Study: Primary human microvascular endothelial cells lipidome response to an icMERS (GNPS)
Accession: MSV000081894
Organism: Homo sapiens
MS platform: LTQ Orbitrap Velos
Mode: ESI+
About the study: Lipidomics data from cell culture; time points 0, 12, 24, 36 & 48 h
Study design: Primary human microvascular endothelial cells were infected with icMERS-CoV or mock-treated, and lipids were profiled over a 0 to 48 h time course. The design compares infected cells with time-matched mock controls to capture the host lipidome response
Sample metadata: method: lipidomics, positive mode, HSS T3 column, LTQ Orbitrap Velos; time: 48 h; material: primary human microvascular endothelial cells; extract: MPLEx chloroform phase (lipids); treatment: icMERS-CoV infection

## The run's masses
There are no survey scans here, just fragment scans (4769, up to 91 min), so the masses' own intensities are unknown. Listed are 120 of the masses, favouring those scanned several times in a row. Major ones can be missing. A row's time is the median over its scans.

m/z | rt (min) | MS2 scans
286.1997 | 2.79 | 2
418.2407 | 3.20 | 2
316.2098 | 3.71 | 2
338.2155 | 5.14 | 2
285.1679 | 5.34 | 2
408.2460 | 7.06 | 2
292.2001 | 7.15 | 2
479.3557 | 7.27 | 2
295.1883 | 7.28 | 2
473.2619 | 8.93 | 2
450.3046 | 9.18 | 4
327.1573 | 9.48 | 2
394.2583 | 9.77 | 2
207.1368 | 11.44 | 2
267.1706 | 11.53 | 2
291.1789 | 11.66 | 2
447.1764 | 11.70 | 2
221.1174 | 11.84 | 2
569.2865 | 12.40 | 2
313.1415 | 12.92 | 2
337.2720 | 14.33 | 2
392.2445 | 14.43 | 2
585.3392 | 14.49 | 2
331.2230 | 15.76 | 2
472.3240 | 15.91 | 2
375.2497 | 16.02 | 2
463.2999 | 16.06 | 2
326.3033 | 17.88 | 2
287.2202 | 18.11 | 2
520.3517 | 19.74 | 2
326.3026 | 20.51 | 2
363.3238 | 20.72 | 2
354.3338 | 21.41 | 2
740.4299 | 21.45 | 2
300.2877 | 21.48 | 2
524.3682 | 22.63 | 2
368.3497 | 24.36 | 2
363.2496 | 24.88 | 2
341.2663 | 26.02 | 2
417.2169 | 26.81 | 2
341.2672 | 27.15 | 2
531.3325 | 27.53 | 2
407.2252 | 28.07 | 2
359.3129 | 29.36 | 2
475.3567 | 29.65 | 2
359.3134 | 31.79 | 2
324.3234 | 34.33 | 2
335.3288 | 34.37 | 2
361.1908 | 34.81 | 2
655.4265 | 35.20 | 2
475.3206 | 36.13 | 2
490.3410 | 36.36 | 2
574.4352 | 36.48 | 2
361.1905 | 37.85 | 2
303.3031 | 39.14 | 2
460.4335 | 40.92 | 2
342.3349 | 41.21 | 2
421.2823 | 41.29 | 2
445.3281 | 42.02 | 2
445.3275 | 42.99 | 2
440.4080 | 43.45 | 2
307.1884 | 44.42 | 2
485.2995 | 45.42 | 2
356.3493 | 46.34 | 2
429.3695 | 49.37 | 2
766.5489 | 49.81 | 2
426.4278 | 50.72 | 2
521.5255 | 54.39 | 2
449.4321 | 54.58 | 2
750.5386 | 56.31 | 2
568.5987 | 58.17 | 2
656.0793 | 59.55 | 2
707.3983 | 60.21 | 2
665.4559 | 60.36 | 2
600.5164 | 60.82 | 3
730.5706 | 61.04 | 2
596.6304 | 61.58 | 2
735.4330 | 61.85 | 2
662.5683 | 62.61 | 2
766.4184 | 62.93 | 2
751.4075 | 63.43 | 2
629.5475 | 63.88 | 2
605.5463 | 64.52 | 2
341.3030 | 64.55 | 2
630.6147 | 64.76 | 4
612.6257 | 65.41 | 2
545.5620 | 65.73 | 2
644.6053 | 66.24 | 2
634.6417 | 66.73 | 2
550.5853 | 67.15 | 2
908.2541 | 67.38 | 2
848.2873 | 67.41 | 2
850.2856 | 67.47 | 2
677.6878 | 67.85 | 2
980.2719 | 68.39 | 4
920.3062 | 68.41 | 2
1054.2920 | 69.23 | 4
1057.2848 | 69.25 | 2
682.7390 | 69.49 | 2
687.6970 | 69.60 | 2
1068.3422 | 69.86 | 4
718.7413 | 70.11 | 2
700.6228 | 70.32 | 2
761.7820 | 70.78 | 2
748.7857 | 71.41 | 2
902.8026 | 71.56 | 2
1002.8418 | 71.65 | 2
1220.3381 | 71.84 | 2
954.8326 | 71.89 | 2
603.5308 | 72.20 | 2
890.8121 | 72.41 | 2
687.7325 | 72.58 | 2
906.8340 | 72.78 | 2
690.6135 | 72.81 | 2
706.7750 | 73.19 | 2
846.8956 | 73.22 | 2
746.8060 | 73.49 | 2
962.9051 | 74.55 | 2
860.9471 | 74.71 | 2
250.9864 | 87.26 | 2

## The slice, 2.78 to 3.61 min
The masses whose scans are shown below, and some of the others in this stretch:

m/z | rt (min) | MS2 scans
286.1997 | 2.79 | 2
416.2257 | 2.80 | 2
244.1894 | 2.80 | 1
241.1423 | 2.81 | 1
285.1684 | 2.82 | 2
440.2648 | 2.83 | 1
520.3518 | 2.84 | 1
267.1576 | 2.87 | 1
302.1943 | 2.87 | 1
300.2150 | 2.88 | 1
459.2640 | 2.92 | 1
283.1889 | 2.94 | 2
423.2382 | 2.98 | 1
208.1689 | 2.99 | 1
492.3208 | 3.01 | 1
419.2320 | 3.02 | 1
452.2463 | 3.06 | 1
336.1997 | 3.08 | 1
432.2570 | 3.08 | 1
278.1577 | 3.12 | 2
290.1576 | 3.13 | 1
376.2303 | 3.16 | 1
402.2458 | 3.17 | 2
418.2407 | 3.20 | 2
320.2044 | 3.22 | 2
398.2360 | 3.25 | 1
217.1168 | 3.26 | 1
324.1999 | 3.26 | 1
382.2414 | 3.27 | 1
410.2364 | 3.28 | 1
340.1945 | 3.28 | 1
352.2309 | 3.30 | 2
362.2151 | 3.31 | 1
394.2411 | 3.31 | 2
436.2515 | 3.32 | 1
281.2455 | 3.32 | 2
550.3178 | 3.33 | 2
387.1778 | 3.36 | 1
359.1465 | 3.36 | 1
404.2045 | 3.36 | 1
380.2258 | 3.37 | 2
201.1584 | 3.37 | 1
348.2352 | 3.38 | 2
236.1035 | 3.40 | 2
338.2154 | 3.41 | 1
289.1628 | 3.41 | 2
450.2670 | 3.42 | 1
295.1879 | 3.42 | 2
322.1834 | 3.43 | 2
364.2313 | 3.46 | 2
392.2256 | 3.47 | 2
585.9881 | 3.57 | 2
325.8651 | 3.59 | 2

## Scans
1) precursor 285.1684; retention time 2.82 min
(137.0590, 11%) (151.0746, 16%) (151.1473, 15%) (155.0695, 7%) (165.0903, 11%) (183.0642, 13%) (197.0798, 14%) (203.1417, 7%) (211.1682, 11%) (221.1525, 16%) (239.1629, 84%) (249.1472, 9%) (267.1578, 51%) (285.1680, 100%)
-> Likely formula C15H24O5 ([M+H]+, ion C15H25O5+). Estimated probability 0.95.
Peak assignments:
285.1680 = C15H25O5+ (precursor)
267.1578 = C15H23O4+ (loss of H2O)
249.1472 = C15H21O3+ (loss of 2 H2O)
239.1629 = C14H23O3+ (loss of CH2O2)
221.1525 = C14H21O2+ (loss of CH2O2 + H2O)
211.1682 = C13H23O2+ (loss of C2H2O3)
203.1417 = C14H19O+
197.0798 = C10H13O4+ (loss of C5H12O)
183.0642 = C9H11O4+
165.0903 = C10H13O2+
155.0695 = C8H11O3+
151.1473 = C11H19+
151.0746 = C9H11O2+
137.0590 = C8H9O2+

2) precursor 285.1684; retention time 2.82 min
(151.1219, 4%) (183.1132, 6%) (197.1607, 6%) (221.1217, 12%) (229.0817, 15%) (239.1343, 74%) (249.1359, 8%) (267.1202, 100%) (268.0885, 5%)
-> Ion formula C15H25O5+; adduct and structure open. This scan alone may not settle the call. Much of the strong signal is not assigned to this ion.

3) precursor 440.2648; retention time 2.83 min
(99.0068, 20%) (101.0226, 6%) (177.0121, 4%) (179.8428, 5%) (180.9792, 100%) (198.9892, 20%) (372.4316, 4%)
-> Likely Docusate, CCCCC(CC)COC(=O)CC(C(=O)OCC(CC)CCCC)S(=O)(=O)O or a close isomer (C20H38O7S, [M+NH4]+). Estimated probability 0.84. Class: Fatty Acyls.
Peak assignments:
198.9892 = C4H7O7S+
180.9792 = C4H5O6S+
101.0226 = C4H5O3+
99.0068 = C4H3O3+
Ranked candidates for C20H38O7S [M+NH4]+:
Docusate, CCCCC(CC)COC(=O)CC(C(=O)OCC(CC)CCCC)S(=O)(=O)O, p=41%
1,4-dioctoxy-1,4-dioxobutane-2-sulfonic acid, CCCCCCCCOC(=O)CC(C(=O)OCCCCCCCC)S(=O)(=O)O, p=8%
CCCC(C)C(CC)OC(=O)CC(C(=O)OC(CC)C(C)CCC)S(=O)(=O)O, p=6%
1,4-di(octan-2-yloxy)-1,4-dioxobutane-2-sulfonic acid, CCCCCCC(C)OC(=O)CC(C(=O)OC(C)CCCCCC)S(=O)(=O)O, p=5%
1,4-di(octan-3-yloxy)-1,4-dioxobutane-2-sulfonic acid, CCCCCC(CC)OC(=O)CC(C(=O)OC(CC)CCCCC)S(=O)(=O)O, p=4%
something else, p=36%

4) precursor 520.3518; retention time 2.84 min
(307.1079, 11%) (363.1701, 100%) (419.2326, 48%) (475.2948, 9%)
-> Likely formula C30H47O4P ([M+NH4]+, ion C30H51NO4P+). Estimated probability 0.75.
Peak assignments:
475.2948 = C28H44O4P+ (loss of C2H7N)
419.2326 = C24H36O4P+
363.1701 = C20H28O4P+
307.1079 = C16H20O4P+
Ranked candidates for C30H47O4P [M+NH4]+:
bis(2,4-ditert-butylphenyl) ethyl phosphate, CCOP(=O)(Oc1ccc(C(C)(C)C)cc1C(C)(C)C)Oc1ccc(C(C)(C)C)cc1C(C)(C)C, p=43%
something else, p=57%

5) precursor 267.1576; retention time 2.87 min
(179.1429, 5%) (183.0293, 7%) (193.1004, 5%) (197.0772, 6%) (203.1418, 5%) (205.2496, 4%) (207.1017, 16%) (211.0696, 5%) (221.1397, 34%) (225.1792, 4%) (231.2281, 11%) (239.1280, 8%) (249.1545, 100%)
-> Ion formula C15H23O4+; adduct and structure open. This scan alone may not settle the call. Much of the strong signal is not assigned to this ion.

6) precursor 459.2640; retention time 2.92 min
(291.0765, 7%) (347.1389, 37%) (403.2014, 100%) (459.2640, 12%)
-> Best ion formula, uncertain: C27H40O4P+. Estimated probability 0.54.
Peak assignments:
459.2640 = C27H40O4P+ (precursor)
403.2014 = C23H32O4P+ (loss of C4H8)
347.1389 = C19H24O4P+
291.0765 = C15H16O4P+

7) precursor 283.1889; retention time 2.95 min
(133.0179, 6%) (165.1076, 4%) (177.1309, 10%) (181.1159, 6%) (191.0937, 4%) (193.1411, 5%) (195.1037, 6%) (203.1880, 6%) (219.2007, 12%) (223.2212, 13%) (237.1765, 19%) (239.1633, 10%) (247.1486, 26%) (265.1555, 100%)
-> Ion formula C16H27O4+; adduct and structure open. This scan alone may not settle the call. Much of the strong signal is not assigned to this ion.

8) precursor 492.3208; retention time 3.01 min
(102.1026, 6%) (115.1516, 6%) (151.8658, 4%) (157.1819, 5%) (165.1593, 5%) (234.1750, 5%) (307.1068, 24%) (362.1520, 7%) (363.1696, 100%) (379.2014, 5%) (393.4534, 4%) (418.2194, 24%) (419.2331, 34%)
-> Best ion formula, uncertain: C28H47NO4P+. Another ion of the same compound would help confirm this. Estimated probability 0.68.
Peak assignments:
419.2331 = C24H36O4P+ (loss of C4H11N)
379.2014 = C21H32O4P+
363.1696 = C20H28O4P+
307.1068 = C16H20O4P+

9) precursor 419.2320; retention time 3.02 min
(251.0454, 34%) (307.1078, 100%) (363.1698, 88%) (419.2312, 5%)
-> Tentatively CC(C)(C)c1ccc(OP(=O)(O)Oc2ccccc2C(C)(C)C)c(C(C)(C)C)c1 or a related isomer (C24H35O4P, [M+H]+). Estimated probability 0.50. Class: Organic phosphoric acids and derivatives.
Peak assignments:
419.2312 = C24H36O4P+ (precursor)
363.1698 = C20H28O4P+ (loss of C4H8)
307.1078 = C16H20O4P+
251.0454 = C12H12O4P+
Ranked candidates for C24H35O4P [M+H]+:
CC(C)(C)c1ccc(OP(=O)(O)Oc2ccccc2C(C)(C)C)c(C(C)(C)C)c1, p=20%
CC(C)(C)c1ccc(OP(=O)(O)Oc2ccc(C(C)(C)C)cc2C(C)(C)C)cc1 (in silico), p=5%
something else, p=75%

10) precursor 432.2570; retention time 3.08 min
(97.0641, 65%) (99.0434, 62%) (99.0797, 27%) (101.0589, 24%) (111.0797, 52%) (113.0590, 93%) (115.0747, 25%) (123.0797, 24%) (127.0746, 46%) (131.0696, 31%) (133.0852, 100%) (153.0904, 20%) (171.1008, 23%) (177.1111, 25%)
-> Best ion formula, uncertain: C21H38NO8+. Another ion of the same compound would help confirm this. Estimated probability 0.59.
Peak assignments:
177.1111 = C8H17O4+
171.1008 = C9H15O3+
153.0904 = C9H13O2+
133.0852 = C6H13O3+
131.0696 = C6H11O3+
127.0746 = C7H11O2+
123.0797 = C8H11O+
115.0747 = C6H11O2+
113.0590 = C6H9O2+
111.0797 = C7H11O+
101.0589 = C5H9O2+
99.0797 = C6H11O+
99.0434 = C5H7O2+
97.0641 = C6H9O+

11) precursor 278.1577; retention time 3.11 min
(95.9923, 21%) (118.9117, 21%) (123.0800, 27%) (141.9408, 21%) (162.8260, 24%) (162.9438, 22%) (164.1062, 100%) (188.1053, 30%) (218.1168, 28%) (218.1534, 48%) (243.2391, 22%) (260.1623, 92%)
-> Fragments with one fitting formula: 164.1062 C10H14NO+, 123.0800 C8H11O+.

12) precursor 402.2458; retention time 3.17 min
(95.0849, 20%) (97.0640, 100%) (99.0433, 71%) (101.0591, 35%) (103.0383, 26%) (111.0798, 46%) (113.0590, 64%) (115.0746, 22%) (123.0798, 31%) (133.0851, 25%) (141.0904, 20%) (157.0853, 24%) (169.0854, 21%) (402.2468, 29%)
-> Best ion formula, uncertain: C20H36NO7+. Estimated probability 0.80.
Peak assignments:
402.2468 = C20H36NO7+ (precursor)
169.0854 = C9H13O3+
157.0853 = C8H13O3+
141.0904 = C8H13O2+
133.0851 = C6H13O3+
123.0798 = C8H11O+
115.0746 = C6H11O2+
113.0590 = C6H9O2+
111.0798 = C7H11O+
103.0383 = C4H7O3+
101.0591 = C5H9O2+
99.0433 = C5H7O2+
97.0640 = C6H9O+
95.0849 = C7H11+

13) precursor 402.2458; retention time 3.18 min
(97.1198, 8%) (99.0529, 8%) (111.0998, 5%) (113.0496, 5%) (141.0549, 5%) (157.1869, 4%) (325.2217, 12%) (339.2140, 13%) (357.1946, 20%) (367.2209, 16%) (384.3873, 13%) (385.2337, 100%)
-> Best ion formula, uncertain: C20H36NO7+. This scan alone may not settle the call. Much of the strong signal is not assigned to this ion.

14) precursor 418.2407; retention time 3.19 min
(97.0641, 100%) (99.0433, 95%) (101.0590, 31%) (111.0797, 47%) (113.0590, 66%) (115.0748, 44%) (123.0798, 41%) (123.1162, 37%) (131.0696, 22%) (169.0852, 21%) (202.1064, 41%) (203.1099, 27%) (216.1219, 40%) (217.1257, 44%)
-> Ion formula C20H36NO8+; adduct and structure open. Estimated probability 0.98.
Peak assignments:
216.1219 = C10H18NO4+
202.1064 = C9H16NO4+
169.0852 = C9H13O3+
131.0696 = C6H11O3+
123.1162 = C9H15+
123.0798 = C8H11O+
115.0748 = C6H11O2+
113.0590 = C6H9O2+
111.0797 = C7H11O+
101.0590 = C5H9O2+
99.0433 = C5H7O2+
97.0641 = C6H9O+

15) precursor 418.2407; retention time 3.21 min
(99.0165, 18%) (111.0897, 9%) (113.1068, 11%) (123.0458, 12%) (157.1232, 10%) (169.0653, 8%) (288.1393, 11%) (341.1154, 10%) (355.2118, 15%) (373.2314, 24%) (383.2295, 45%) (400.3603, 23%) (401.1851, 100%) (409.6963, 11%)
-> Ion formula C20H36NO8+; adduct and structure open. This scan alone may not settle the call. Much of the strong signal is not assigned to this ion.

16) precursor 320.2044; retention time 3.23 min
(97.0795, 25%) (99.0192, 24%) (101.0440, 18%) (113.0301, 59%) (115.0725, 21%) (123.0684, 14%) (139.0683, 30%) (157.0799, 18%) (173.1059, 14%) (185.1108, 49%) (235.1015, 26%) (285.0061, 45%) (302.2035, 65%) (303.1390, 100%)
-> Ion formula C15H30NO6+; adduct and structure open. This scan alone may not settle the call. Much of the strong signal is not assigned to this ion.

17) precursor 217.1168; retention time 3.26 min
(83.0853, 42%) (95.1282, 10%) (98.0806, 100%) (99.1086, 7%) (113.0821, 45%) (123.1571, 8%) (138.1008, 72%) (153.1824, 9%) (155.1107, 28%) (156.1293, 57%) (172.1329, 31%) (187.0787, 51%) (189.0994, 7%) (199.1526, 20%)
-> Best ion formula, uncertain: C9H17N2O4+.

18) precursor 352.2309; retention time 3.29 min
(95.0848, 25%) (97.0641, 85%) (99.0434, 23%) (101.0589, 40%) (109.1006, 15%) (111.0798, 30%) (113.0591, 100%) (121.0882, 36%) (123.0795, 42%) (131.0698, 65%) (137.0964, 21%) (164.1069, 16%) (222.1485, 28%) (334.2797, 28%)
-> Ion formula C16H34NO7+; adduct and structure open. Estimated probability 0.98.
Peak assignments:
222.1485 = C13H20NO2+
164.1069 = C10H14NO+
131.0698 = C6H11O3+
123.0795 = C8H11O+
113.0591 = C6H9O2+
111.0798 = C7H11O+
109.1006 = C8H13+
101.0589 = C5H9O2+
99.0434 = C5H7O2+
97.0641 = C6H9O+
95.0848 = C7H11+

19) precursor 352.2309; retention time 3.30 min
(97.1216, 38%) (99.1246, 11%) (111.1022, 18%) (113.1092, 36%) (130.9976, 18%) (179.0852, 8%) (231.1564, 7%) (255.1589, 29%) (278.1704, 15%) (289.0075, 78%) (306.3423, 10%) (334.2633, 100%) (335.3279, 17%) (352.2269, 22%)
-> Ion formula C16H34NO7+; adduct and structure open. This scan alone may not settle the call. Much of the strong signal is not assigned to this ion.

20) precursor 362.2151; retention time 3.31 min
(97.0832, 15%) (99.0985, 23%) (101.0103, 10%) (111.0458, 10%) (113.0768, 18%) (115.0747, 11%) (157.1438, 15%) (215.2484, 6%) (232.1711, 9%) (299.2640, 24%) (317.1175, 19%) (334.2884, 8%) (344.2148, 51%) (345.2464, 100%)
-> Best ion formula, uncertain: C17H32NO7+. This scan alone may not settle the call. Much of the strong signal is not assigned to this ion.

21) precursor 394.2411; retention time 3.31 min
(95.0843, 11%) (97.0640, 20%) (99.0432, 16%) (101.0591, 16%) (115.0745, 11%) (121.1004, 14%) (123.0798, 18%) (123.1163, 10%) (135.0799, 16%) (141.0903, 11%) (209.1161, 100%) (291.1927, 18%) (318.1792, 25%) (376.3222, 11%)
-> Fragments with one fitting formula: 141.0903 C8H13O2+, 135.0799 C9H11O+, 123.1163 C9H15+, 123.0798 C8H11O+, 121.1004 C9H13+, 101.0591 C5H9O2+. Ranked ion formulas (unconfirmed): C18H36NO8+ 0.37.

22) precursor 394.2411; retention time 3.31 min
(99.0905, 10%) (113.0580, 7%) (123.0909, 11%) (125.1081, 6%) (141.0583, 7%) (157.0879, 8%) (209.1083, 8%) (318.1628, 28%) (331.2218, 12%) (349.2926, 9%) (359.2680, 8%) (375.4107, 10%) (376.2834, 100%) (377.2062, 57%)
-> Fragments with one fitting formula: 123.0909 C7H11N2+, 99.0905 C5H11N2+.

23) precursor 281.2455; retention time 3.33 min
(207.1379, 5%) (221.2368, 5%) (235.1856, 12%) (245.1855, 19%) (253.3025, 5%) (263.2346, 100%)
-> Likely formula C18H32O2 ([M+H]+, ion C18H33O2+). Estimated probability 0.87.
Peak assignments:
263.2346 = C18H31O+ (loss of H2O)

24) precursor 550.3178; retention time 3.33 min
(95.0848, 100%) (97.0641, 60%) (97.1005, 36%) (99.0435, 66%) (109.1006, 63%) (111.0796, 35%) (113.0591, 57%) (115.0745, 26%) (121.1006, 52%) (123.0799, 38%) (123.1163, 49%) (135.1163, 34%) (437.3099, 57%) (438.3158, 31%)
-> Best ion formula, uncertain: C26H48NO11+. Estimated probability 0.57.
Peak assignments:
437.3099 = C22H45O8+
135.1163 = C10H15+
123.1163 = C9H15+
123.0799 = C8H11O+
121.1006 = C9H13+
115.0745 = C6H11O2+
113.0591 = C6H9O2+
111.0796 = C7H11O+
109.1006 = C8H13+
99.0435 = C5H7O2+
97.1005 = C7H13+
97.0641 = C6H9O+
95.0848 = C7H11+

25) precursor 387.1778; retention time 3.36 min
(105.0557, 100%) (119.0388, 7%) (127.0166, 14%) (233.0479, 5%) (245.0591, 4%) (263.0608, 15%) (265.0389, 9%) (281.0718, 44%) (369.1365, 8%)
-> Best ion formula, uncertain: C22H27O6+. This scan alone may not settle the call.

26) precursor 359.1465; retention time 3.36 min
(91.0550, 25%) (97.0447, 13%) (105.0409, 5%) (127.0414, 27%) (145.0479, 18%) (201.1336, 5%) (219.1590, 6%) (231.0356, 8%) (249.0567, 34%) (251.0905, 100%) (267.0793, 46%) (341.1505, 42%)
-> Ion formula C20H23O6+; adduct and structure open. This scan alone may not settle the call. Much of the strong signal is not assigned to this ion.

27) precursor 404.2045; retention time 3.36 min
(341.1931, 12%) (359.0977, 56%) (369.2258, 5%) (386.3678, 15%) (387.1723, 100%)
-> Ion formula C22H30NO6+; adduct and structure open. This scan alone may not settle the call.

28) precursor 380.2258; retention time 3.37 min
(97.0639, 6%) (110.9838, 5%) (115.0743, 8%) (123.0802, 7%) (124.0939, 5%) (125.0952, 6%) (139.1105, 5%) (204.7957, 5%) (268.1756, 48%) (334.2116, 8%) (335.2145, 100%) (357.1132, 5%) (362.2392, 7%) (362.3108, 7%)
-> Best ion formula, uncertain: C17H34NO8+. Another ion of the same compound would help confirm this.

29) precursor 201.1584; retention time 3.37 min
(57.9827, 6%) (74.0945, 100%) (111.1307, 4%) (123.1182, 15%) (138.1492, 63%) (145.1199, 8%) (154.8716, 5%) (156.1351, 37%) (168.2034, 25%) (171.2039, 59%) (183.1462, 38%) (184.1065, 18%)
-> Ion formula C10H21N2O2+; adduct and structure open. This scan alone may not settle the call. Much of the strong signal is not assigned to this ion.

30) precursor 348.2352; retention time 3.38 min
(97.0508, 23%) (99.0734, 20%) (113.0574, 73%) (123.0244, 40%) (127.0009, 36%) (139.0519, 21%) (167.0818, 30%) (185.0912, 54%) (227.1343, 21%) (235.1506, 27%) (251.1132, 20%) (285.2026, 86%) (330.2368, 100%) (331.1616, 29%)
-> Best ion formula, uncertain: C17H34NO6+. This scan alone may not settle the call. Much of the strong signal is not assigned to this ion.

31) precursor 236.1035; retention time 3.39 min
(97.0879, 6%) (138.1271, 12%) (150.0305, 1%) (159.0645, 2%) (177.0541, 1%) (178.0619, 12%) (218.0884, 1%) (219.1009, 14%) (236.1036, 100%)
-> Neutral losses: H3PO4 to 138.1271. Fragments with one fitting formula: 138.1271 C9H16N+.

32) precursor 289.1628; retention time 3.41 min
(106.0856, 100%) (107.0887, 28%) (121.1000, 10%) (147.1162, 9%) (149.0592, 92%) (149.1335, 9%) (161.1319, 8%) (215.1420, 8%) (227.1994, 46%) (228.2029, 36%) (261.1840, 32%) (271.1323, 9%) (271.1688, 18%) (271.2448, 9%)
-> Fragments with one fitting formula: 161.1319 C12H17+, 147.1162 C11H15+, 121.1000 C9H13+, 106.0856 C4H12NO2+.

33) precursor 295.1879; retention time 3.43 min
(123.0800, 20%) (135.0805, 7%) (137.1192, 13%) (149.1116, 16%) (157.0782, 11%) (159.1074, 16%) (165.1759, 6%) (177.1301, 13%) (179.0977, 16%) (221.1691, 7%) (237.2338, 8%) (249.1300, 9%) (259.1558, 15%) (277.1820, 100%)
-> Ion formula C17H27O4+; adduct and structure open. This scan alone may not settle the call.

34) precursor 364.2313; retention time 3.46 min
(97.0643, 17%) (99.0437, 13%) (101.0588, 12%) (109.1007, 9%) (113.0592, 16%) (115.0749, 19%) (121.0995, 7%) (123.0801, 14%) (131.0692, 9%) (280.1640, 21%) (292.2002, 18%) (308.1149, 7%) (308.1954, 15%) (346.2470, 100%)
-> Fragments with one fitting formula: 123.0801 C8H11O+, 115.0749 C6H11O2+, 113.0592 C6H9O2+, 109.1007 C8H13+, 99.0437 C5H7O2+, 97.0643 C6H9O+.

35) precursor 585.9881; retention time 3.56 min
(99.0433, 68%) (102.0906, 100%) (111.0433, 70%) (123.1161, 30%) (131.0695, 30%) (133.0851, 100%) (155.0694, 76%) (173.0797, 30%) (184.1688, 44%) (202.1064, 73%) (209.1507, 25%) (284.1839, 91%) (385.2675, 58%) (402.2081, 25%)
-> Fragments with one fitting formula: 155.0694 C8H11O3+, 133.0851 C6H13O3+, 131.0695 C6H11O3+, 123.1161 C9H15+, 111.0433 C6H7O2+, 102.0906 C5H12NO+, 99.0433 C5H7O2+. Often a marker: 133.0851 (polyethylene glycol unit); isomers are possible.

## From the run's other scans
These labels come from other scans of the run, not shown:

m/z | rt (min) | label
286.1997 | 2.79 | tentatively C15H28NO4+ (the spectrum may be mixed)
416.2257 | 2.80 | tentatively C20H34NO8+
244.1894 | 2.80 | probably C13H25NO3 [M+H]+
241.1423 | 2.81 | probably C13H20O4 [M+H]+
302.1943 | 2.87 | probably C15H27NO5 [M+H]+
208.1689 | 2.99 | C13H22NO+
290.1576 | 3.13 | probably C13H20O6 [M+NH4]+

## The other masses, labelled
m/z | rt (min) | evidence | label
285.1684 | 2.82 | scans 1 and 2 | probably C15H24O5 [M+H]+
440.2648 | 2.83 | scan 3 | likely Docusate or an isomer, C20H38O7S [M+NH4]+, usually a lab contaminant
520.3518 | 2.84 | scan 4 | probably C30H47O4P [M+NH4]+
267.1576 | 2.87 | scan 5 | probably C15H23O4+ (the spectrum may be mixed)
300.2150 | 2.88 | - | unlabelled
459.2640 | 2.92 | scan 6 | tentatively C27H40O4P+
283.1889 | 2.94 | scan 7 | probably C16H27O4+ (the spectrum may be mixed)
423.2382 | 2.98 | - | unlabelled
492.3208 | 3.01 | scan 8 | tentatively C28H47NO4P+
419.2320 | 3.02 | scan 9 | tentatively CC(C)(C)c1ccc(OP(=O)(O)Oc2ccccc2C(C)(C)C)c(C(C)(C)C)c1 or an isomer, C24H35O4P [M+H]+, usually a lab contaminant
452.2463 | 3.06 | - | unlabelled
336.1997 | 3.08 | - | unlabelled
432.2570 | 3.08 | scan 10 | tentatively C21H38NO8+
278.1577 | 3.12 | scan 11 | unlabelled
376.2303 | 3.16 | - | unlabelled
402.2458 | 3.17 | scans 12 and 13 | tentatively C20H36NO7+
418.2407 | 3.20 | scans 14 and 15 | C20H36NO8+
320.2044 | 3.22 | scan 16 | probably C15H30NO6+ (the spectrum may be mixed)
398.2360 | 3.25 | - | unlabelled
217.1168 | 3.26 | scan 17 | tentatively C9H17N2O4+
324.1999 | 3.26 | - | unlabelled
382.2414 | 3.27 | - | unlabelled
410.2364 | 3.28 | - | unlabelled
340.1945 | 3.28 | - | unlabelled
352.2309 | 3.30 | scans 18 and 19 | C16H34NO7+
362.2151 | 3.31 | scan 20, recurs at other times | tentatively C17H32NO7+ (the spectrum may be mixed) (perhaps background, or a peak's tail)
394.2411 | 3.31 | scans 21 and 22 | unlabelled
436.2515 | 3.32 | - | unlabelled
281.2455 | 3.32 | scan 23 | probably C18H32O2 [M+H]+
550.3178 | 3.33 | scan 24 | tentatively C26H48NO11+
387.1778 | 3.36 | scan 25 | tentatively C22H27O6+
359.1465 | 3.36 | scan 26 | probably C20H23O6+ (the spectrum may be mixed)
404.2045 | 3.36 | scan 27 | probably C22H30NO6+
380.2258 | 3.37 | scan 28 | tentatively C17H34NO8+
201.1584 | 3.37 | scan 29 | probably C10H21N2O2+ (the spectrum may be mixed)
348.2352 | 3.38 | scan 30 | tentatively C17H34NO6+ (the spectrum may be mixed)
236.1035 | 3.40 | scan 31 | unlabelled
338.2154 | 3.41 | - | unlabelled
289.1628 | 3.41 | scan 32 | unlabelled
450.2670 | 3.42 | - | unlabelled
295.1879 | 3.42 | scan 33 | probably C17H27O4+
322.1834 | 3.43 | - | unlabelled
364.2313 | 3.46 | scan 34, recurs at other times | unlabelled (perhaps background, or a peak's tail)
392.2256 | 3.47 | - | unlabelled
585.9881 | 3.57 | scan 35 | unlabelled
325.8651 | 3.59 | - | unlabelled